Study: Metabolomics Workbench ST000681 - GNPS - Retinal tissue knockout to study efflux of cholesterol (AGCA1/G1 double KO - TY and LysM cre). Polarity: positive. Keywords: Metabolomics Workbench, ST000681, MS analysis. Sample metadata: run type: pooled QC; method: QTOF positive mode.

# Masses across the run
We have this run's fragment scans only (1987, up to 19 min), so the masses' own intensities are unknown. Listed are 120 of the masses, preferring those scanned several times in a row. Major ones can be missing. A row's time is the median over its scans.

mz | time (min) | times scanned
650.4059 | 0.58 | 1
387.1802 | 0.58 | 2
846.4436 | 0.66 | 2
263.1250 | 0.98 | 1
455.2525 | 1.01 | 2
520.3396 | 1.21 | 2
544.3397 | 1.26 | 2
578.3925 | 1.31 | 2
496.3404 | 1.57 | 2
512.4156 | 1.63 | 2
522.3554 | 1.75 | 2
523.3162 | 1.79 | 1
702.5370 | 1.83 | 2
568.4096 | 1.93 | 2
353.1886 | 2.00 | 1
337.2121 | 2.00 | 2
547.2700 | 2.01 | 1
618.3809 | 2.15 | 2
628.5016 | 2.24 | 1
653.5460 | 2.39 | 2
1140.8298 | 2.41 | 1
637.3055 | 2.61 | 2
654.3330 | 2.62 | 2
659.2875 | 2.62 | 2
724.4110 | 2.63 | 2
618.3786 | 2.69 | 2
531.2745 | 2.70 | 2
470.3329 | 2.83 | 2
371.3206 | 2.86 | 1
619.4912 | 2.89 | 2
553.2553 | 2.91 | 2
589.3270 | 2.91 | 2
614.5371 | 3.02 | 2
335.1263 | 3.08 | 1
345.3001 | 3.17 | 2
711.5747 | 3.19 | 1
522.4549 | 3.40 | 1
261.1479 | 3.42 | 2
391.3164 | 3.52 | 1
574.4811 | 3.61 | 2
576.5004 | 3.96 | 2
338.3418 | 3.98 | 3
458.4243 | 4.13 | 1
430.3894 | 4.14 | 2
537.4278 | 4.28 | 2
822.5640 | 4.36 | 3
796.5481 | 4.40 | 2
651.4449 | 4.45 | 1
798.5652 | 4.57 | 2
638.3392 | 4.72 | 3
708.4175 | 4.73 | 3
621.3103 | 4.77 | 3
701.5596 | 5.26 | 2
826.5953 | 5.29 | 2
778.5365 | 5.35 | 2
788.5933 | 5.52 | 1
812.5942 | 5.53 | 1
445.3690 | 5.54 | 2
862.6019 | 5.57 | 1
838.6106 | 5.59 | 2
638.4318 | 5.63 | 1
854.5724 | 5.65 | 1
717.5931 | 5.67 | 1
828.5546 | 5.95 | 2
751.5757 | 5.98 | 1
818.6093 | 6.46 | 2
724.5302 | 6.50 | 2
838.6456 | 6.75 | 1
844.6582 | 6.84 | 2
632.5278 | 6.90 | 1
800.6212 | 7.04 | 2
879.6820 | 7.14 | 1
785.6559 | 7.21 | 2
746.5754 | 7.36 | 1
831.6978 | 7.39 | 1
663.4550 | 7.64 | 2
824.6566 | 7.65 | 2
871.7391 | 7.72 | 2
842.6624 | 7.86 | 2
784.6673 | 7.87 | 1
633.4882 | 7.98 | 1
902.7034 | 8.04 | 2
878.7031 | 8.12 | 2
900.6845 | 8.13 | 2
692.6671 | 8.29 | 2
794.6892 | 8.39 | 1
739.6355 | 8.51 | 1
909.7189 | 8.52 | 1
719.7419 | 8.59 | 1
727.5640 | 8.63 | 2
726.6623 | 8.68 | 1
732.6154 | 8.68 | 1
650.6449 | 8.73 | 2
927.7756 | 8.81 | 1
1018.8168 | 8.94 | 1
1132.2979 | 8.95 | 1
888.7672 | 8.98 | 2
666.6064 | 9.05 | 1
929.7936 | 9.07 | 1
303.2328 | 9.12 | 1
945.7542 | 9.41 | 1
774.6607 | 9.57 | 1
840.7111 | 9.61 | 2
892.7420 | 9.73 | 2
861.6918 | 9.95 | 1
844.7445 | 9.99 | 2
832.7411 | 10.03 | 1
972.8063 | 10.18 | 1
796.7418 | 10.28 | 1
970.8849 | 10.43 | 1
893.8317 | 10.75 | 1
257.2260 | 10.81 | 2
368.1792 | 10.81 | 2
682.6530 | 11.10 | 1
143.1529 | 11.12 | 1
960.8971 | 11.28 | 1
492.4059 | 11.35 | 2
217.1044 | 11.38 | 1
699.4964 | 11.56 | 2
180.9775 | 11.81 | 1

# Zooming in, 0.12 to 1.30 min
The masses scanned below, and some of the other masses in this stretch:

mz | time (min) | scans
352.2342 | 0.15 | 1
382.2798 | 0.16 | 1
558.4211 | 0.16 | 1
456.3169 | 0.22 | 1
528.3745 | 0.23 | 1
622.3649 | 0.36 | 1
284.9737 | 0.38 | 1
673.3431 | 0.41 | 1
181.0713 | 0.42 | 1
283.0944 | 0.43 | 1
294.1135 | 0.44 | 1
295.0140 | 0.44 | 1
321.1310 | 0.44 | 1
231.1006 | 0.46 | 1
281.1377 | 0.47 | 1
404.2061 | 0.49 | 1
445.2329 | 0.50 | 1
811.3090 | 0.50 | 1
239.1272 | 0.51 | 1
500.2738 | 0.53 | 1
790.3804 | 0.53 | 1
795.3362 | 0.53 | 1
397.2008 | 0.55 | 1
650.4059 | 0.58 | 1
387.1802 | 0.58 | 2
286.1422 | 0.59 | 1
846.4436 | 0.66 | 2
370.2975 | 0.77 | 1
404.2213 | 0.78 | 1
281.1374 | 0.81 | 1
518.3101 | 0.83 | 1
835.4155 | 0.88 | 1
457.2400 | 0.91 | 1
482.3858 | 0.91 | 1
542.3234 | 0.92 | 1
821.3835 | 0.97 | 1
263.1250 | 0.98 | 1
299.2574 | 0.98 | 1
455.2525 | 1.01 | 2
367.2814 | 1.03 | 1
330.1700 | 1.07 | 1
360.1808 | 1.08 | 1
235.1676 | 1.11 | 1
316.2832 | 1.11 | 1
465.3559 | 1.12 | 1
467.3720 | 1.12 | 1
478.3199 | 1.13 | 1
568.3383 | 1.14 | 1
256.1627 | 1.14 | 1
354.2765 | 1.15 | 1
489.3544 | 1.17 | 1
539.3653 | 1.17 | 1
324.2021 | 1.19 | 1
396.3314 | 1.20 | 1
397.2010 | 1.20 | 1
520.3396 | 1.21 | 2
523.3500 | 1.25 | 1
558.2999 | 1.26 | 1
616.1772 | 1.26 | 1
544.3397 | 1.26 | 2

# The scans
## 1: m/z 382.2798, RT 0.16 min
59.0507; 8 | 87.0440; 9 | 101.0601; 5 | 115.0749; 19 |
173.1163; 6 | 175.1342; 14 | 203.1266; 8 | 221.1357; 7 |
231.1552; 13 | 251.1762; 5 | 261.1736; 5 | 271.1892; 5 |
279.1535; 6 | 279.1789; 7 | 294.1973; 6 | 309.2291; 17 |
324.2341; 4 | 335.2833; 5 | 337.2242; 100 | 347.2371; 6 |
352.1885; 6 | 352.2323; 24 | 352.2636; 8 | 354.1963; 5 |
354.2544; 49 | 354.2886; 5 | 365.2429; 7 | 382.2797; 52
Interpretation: Tentative composition C18H40NO7+. This spectrum alone may not be enough to confirm it.
Assigned peaks:
- 87.0440 = C4H7O2+
- 101.0601 = C5H9O2+
- 115.0749 = C6H11O2+
- 173.1163 = C9H17O3+
- 203.1266 = C10H19O4+
- 271.1892 = C15H27O4+
- 279.1789 = C13H27O6+ (loss of C5H13NO)
- 337.2242 = C16H33O7+ (loss of C2H7N)
- 352.2323 = C16H34NO7+ (loss of C2H6)
- 382.2797 = C18H40NO7+ (precursor)

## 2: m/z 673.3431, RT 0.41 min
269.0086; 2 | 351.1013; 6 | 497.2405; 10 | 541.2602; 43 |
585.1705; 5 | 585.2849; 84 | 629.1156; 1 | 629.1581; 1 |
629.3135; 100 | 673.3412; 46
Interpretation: Tentative formulas, best first: C33H53O14+ 0.14.

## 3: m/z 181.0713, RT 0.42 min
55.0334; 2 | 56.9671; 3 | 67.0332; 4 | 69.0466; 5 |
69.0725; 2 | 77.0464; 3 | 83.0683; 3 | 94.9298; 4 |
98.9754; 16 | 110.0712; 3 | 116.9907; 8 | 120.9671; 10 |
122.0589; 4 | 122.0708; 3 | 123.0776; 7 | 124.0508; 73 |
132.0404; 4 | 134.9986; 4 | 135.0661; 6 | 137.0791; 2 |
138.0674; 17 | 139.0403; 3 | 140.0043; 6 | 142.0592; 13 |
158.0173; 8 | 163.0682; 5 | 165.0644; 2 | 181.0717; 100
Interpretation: Tentative formulas, best first: C7H9N4O2+ 0.09. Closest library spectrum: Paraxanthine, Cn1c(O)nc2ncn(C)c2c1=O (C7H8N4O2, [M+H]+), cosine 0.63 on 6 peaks; too weak to name it.

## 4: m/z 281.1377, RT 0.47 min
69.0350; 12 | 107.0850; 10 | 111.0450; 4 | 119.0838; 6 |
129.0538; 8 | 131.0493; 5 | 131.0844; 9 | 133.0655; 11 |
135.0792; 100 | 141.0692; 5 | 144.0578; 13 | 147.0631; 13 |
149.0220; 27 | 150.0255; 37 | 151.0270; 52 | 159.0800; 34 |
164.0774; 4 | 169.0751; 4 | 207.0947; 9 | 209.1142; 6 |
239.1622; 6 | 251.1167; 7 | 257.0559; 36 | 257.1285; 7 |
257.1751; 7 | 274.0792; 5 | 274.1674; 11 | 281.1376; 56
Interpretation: Tentative composition C15H21O5+.
Assigned peaks:
- 107.0850 = C8H11+ (loss of C7H10O5)
- 111.0450 = C6H7O2+ (loss of C9H14O3)
- 129.0538 = C6H9O3+ (loss of C9H12O2)
- 131.0493 = C9H7O+ (loss of C6H14O4)
- 131.0844 = C10H11+ (loss of C5H10O5)
- 133.0655 = C9H9O+ (loss of C6H12O4)
- 135.0792 = C9H11O+ (loss of C6H10O4)
- 141.0692 = C11H9+
- 149.0220 = C8H5O3+ (loss of C7H16O2)
- 159.0800 = C11H11O+ (loss of C4H10O4)
- 281.1376 = C15H21O5+ (precursor)

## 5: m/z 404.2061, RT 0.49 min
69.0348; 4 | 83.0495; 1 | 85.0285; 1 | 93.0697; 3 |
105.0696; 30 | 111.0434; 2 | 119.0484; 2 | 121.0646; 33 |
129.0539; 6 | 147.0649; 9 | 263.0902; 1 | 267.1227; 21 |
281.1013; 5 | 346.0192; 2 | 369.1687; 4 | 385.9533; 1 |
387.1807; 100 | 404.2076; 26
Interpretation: Likely formula C22H26O6 ([M+NH4]+, ion C22H30NO6+).
Assigned peaks:
- 105.0696 = C8H9+
- 121.0646 = C8H9O+
- 129.0539 = C6H9O3+
- 147.0649 = C6H11O4+
- 267.1227 = C14H19O5+ (loss of C8H11NO)
- 281.1013 = C14H17O6+ (loss of C8H13N)
- 369.1687 = C22H25O5+ (loss of H2O + NH3)
- 387.1807 = C22H27O6+ (loss of NH3)
- 404.2076 = C22H30NO6+ (precursor)
Ranked candidates for C22H26O6 [M+NH4]+:
- 0.47 Cc1ccc(C2OC3COC(c4ccc(C)cc4)OC3C(C(O)CO)O2)cc1
- 0.06 Cc1cccc(C2OC3COC(c4cccc(C)c4)OC3C(C(O)CO)O2)c1
- 0.05 Cc1ccccc1C1OC2COC(c3ccccc3C)OC2C(C(O)CO)O1
- 0.04 Cc1ccc(C2OCC(C3OC(c4ccc(C)cc4)OC3C(O)CO)O2)cc1
- 0.38 other

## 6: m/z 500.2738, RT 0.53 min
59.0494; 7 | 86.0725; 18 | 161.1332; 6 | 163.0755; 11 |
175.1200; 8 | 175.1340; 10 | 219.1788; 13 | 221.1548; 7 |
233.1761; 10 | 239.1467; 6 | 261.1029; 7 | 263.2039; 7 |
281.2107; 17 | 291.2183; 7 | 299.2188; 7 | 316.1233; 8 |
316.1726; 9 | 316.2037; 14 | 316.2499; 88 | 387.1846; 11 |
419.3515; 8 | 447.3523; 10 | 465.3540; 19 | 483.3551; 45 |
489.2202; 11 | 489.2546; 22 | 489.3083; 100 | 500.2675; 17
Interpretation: Small ions: 161.1332 C12H17+, 59.0494 C3H7O+.

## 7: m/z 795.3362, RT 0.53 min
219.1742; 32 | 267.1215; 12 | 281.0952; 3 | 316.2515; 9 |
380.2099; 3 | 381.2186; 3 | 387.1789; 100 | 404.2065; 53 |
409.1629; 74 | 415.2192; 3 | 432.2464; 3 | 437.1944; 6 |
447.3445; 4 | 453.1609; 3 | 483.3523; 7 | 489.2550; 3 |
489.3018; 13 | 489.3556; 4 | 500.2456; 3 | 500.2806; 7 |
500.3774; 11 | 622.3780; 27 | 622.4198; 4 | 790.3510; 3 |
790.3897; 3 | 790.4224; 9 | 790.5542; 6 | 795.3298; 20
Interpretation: Appears at about the same time as scan 5, and together they fit one molecule, C22H26O6, as [M+NH4]+ there and [2M+Na]+ here. The ion is then C44H52NaO12+.
Assigned peaks:
- 219.1742 = C15H23O+
- 795.3298 = C44H52NaO12+ (precursor)

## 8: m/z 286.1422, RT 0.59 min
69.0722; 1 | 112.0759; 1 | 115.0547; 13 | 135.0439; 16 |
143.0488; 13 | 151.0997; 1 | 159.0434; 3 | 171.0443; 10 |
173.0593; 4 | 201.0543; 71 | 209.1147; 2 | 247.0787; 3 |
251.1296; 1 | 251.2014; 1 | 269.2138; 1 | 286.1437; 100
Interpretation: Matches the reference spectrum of Piperine. Formula C17H19NO3, ion [M+H]+, structure O=C(C=CC=Cc1ccc2c(c1)OCO2)N1CCCCC1. Isomers are not excluded.
Assigned peaks:
- 115.0547 = C9H7+ (loss of C8H13NO3)
- 135.0439 = C8H7O2+ (loss of C9H13NO)
- 143.0488 = C10H7O+ (loss of C7H13NO2)
- 159.0434 = C10H7O2+ (loss of C7H13NO)
- 171.0443 = C11H7O2+ (loss of C6H13NO)
- 173.0593 = C11H9O2+ (loss of C6H11NO)
- 201.0543 = C12H9O3+ (loss of C5H11N)
- 286.1437 = C17H20NO3+ (precursor)

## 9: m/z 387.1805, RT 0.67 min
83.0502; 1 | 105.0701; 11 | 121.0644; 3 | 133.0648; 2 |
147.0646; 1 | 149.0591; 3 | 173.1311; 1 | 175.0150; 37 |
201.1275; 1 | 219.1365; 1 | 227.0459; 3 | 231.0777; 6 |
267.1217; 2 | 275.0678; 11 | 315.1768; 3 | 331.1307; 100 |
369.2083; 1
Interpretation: The ion is C22H27O6+. This scan alone may not settle the call.

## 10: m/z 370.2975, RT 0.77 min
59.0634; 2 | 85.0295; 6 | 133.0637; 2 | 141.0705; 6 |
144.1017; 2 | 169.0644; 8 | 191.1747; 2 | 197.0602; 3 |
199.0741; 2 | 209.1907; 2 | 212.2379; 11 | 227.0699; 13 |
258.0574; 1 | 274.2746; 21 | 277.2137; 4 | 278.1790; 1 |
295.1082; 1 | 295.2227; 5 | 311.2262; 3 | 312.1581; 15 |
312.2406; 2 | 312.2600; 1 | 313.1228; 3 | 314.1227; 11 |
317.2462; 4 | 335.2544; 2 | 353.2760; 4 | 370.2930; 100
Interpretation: Tentative composition C21H40NO4+. This spectrum alone may not be enough to confirm it.

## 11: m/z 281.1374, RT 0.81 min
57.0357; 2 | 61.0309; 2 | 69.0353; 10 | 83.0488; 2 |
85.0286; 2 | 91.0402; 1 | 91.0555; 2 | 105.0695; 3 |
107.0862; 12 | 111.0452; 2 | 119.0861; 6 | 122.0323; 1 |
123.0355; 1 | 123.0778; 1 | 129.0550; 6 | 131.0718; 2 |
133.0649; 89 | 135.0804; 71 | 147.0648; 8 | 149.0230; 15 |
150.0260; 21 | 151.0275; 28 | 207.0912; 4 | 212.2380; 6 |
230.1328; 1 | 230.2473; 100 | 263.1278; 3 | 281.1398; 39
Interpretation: Tentative composition C15H21O5+. This scan alone may not settle the call.
Assigned peaks:
- 107.0862 = C8H11+ (loss of C7H10O5)
- 119.0861 = C9H11+ (loss of C6H10O5)
- 129.0550 = C6H9O3+ (loss of C9H12O2)
- 133.0649 = C9H9O+ (loss of C6H12O4)
- 135.0804 = C9H11O+ (loss of C6H10O4)
- 147.0648 = C6H11O4+ (loss of C9H10O)
- 149.0230 = C8H5O3+ (loss of C7H16O2)
- 281.1398 = C15H21O5+ (precursor)

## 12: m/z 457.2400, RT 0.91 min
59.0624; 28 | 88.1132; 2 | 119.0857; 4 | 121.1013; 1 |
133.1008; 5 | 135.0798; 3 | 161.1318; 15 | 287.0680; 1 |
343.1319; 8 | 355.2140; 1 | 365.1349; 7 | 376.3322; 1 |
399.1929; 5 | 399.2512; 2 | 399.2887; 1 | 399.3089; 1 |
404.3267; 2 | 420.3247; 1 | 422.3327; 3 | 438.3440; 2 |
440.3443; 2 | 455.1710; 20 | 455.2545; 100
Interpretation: Small ions: 161.1318 C12H17+, 133.1008 C10H13+.

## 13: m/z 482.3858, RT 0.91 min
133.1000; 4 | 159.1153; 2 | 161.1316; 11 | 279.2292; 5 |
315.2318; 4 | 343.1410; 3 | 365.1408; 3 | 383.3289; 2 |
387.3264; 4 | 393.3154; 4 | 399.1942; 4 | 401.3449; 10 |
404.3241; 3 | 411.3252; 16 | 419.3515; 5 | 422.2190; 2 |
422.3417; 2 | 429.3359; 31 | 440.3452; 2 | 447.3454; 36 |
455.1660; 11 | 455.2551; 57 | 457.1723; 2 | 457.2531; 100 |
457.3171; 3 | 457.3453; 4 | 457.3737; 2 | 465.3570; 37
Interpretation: Precursor loses NH3 to 465.3570, H2O + NH3 to 447.3454.

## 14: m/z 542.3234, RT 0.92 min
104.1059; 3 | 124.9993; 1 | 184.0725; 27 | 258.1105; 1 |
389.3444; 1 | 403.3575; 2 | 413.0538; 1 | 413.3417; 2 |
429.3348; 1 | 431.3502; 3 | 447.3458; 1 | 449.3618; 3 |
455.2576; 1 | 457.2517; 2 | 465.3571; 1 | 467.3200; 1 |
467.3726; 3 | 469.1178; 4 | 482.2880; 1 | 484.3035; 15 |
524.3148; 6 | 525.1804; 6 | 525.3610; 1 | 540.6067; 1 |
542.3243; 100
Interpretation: Level 3: LPC 20:5 | C28H48NO7P | [M+H]+.
Assigned peaks:
- 104.1059 = C5H14NO+
- 184.0725 = C5H15NO4P+
- 403.3575 = C27H47O2+ (loss of CH2NO5P)
- 447.3458 = C28H47O4+ (loss of H2NO3P)
- 449.3618 = C28H49O4+ (loss of NO3P)
- 457.2517 = C27H38O4P+
- 524.3148 = C28H47NO6P+ (loss of H2O)
- 542.3243 = C28H49NO7P+ (precursor)

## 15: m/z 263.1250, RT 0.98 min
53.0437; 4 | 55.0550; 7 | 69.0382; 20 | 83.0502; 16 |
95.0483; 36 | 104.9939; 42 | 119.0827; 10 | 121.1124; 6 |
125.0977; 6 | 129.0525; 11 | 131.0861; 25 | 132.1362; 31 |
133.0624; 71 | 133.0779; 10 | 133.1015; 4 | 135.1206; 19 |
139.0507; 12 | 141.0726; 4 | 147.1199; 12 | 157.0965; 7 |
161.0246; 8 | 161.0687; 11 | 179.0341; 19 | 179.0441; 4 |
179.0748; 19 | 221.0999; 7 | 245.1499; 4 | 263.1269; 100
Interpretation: Small ions: 133.1015 C10H13+, 83.0502 C5H7O+, 55.0550 C4H7+.

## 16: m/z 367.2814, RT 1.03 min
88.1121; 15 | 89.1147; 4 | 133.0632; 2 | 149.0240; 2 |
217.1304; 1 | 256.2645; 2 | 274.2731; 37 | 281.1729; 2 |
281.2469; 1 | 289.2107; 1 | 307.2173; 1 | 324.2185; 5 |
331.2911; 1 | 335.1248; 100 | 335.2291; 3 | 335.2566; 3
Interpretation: Tentative composition C20H40NaO4+. Another ion of the same compound would help confirm this. Some main peaks are unassigned, so the spectrum may be mixed.

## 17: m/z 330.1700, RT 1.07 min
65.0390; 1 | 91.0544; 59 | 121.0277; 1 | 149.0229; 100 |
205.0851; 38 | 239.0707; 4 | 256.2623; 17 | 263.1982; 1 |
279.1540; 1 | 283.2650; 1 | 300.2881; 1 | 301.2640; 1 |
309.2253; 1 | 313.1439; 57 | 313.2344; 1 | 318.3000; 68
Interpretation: [M+NH4]+ of C19H20O4: Benzyl butyl phthalate, CCCCOC(=O)c1ccccc1C(=O)OCc1ccccc1, or an isomer much like it. Likely class: Benzene and substituted derivatives.
Assigned peaks:
- 91.0544 = C7H7+
- 149.0229 = C8H5O3+ (loss of C11H19NO)
- 205.0851 = C12H13O3+ (loss of C7H11NO)
- 313.1439 = C19H21O4+ (loss of NH3)

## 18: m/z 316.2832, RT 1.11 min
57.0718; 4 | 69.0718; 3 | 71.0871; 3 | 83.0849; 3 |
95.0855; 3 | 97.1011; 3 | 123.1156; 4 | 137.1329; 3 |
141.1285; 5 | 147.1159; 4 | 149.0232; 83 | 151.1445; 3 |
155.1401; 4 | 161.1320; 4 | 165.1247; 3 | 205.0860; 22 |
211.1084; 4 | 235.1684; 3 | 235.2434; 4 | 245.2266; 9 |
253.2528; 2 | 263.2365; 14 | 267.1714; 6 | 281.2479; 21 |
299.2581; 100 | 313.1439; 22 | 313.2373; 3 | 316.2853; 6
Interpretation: Likely formula C18H34O3 ([M+NH4]+, ion C18H38NO3+).
Assigned peaks:
- 147.1159 = C11H15+
- 235.2434 = C17H31+
- 245.2266 = C18H29+
- 263.2365 = C18H31O+ (loss of 2 H2O + NH3)
- 281.2479 = C18H33O2+ (loss of H2O + NH3)
- 299.2581 = C18H35O3+ (loss of NH3)
- 316.2853 = C18H38NO3+ (precursor)
Ranked candidates for C18H34O3 [M+NH4]+:
- 0.11 10-Oxooctadecanoic acid, CCCCCCCCC(=O)CCCCCCCCC(=O)O
- 0.11 FA 18:1+1O, CCCCCCCCC1OC1CCCCCCCC(=O)O
- 0.10 9-Oxooctadecanoic acid, CCCCCCCCCC(=O)CCCCCCCC(=O)O
- 0.04 12-Oxooctadecanoic acid, CCCCCCC(=O)CCCCCCCCCCC(=O)O
- 0.04 11-Oxooctadecanoic acid, CCCCCCCC(=O)CCCCCCCCCC(=O)O
- 0.60 other

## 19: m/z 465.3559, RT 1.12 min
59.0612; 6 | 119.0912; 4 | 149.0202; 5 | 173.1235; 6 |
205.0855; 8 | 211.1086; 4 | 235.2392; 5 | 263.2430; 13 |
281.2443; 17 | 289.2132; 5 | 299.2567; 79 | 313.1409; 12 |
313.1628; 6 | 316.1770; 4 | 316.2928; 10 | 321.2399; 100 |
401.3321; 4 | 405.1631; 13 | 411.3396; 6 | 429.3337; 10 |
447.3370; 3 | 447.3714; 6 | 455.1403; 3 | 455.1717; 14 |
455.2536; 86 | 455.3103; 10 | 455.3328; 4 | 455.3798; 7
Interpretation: Precursor loses 2 H2O to 429.3337. Small ions: 59.0612 C2H7N2+.

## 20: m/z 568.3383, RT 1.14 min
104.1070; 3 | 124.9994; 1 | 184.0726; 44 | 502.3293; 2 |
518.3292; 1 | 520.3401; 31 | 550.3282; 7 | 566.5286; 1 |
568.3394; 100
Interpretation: Fragments are those of a lysophosphatidylcholine. Mass fits LPC 22:6, C30H50NO7P, as [M+H]+. Double-bond position and branching are not determined.
Assigned peaks:
- 104.1070 = C5H14NO+
- 184.0726 = C5H15NO4P+
- 502.3293 = C26H49NO6P+ (loss of C4H2O)
- 550.3282 = C30H49NO6P+ (loss of H2O)
- 568.3394 = C30H51NO7P+ (precursor)

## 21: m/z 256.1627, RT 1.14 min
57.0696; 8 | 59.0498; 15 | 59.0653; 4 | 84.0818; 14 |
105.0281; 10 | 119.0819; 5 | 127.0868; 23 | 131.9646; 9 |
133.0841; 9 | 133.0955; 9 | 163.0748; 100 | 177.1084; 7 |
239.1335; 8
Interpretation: Small ions: 133.0955 C5H13N2O2+, 84.0818 C5H10N+, 59.0498 C3H7O+, 57.0696 C4H9+.

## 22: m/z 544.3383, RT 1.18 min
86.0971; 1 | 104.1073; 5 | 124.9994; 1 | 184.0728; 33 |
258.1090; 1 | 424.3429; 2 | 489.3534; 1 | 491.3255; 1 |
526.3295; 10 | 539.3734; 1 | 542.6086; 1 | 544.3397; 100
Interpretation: Level 3: LPC 20:4 | C28H50NO7P | [M+H]+.
Assigned peaks:
- 104.1073 = C5H14NO+
- 124.9994 = C2H6O4P+
- 184.0728 = C5H15NO4P+
- 424.3429 = C25H46NO4+ (loss of C3H5O3P)
- 526.3295 = C28H49NO6P+ (loss of H2O)
- 544.3397 = C28H51NO7P+ (precursor)

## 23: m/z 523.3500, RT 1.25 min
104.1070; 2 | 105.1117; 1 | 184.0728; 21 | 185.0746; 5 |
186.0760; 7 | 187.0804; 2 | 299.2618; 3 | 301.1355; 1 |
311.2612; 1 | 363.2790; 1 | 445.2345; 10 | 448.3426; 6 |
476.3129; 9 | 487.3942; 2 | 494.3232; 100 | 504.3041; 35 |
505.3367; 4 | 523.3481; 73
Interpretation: Tentatively the lipid LPC 17:2 (C25H48NO7P, [M+NH4]+). This scan alone may not settle the call.
Assigned peaks:
- 184.0728 = C5H15NO4P+
- 186.0760 = C8H12NO4+
- 476.3129 = C24H47NO6P+ (loss of CH5NO)
- 494.3232 = C24H49NO7P+ (loss of CH3N)
- 505.3367 = C25H50N2O6P+ (loss of H2O)
- 523.3481 = C25H52N2O7P+ (precursor)

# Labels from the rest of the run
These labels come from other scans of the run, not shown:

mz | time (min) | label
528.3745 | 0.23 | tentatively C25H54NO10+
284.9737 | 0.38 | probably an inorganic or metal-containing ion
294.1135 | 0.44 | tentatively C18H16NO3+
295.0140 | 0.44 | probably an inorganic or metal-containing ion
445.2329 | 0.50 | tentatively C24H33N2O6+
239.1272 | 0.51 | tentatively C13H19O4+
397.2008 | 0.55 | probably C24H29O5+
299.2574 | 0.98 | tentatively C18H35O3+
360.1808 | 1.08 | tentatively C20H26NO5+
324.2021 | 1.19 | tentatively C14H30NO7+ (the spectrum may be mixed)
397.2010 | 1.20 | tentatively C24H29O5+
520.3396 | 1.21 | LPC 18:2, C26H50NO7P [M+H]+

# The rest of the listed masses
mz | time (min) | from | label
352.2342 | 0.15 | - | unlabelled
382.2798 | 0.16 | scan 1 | tentatively C18H40NO7+
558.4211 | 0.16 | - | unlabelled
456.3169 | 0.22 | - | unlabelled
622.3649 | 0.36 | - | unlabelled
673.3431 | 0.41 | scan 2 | unlabelled
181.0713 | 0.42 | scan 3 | unlabelled
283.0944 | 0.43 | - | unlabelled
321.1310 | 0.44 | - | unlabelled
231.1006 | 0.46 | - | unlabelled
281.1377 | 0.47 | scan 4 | tentatively C15H21O5+
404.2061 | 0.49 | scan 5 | probably C22H26O6 [M+NH4]+
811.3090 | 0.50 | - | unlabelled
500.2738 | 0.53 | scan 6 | unlabelled
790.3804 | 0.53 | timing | probably [2M+NH4]+ of the molecule that gives 404.2061 (C22H26O6)
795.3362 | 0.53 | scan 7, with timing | probably [2M+Na]+ of the molecule that gives 404.2061 (C22H26O6)
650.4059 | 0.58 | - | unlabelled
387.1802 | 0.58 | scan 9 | probably C22H27O6+
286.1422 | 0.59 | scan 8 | putatively Piperine, C17H19NO3 [M+H]+
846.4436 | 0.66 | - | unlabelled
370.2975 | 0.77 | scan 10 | tentatively C21H40NO4+
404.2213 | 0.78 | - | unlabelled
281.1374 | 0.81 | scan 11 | tentatively C15H21O5+
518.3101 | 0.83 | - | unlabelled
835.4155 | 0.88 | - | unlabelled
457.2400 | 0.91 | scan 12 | unlabelled
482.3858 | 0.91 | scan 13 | unlabelled
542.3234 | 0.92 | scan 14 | LPC 20:5, C28H48NO7P [M+H]+
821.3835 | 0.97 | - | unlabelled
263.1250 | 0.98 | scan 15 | unlabelled
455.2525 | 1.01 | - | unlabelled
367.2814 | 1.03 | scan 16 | tentatively C20H40NaO4+ (the spectrum may be mixed)
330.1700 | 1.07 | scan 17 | Benzyl butyl phthalate or an isomer, C19H20O4 [M+NH4]+, usually a lab contaminant
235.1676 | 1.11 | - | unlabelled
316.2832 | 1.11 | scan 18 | probably C18H34O3 [M+NH4]+
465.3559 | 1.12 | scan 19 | unlabelled
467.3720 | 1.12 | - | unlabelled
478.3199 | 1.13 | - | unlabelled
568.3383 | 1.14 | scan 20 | LPC 22:6, C30H50NO7P [M+H]+
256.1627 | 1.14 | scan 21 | unlabelled
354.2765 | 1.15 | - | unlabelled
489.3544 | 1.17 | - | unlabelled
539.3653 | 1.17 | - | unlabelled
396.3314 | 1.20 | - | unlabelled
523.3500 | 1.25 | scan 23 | tentatively LPC 17:2, C25H48NO7P [M+NH4]+
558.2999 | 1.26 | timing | probably [M+K]+ of the molecule that gives 520.3396 (LPC 18:2)
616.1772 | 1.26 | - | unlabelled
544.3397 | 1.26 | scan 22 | LPC 20:4, C28H50NO7P [M+H]+

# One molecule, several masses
- At 0.49 min, 3 masses probably come from one molecule, C22H26O6: 404.2061 [M+NH4]+, 795.3362 [2M+Na]+ and 790.3804 [2M+NH4]+.
- At 1.21 min, 2 masses probably come from one molecule, LPC 18:2 (C26H50NO7P): 520.3396 [M+H]+ and 558.2999 [M+K]+.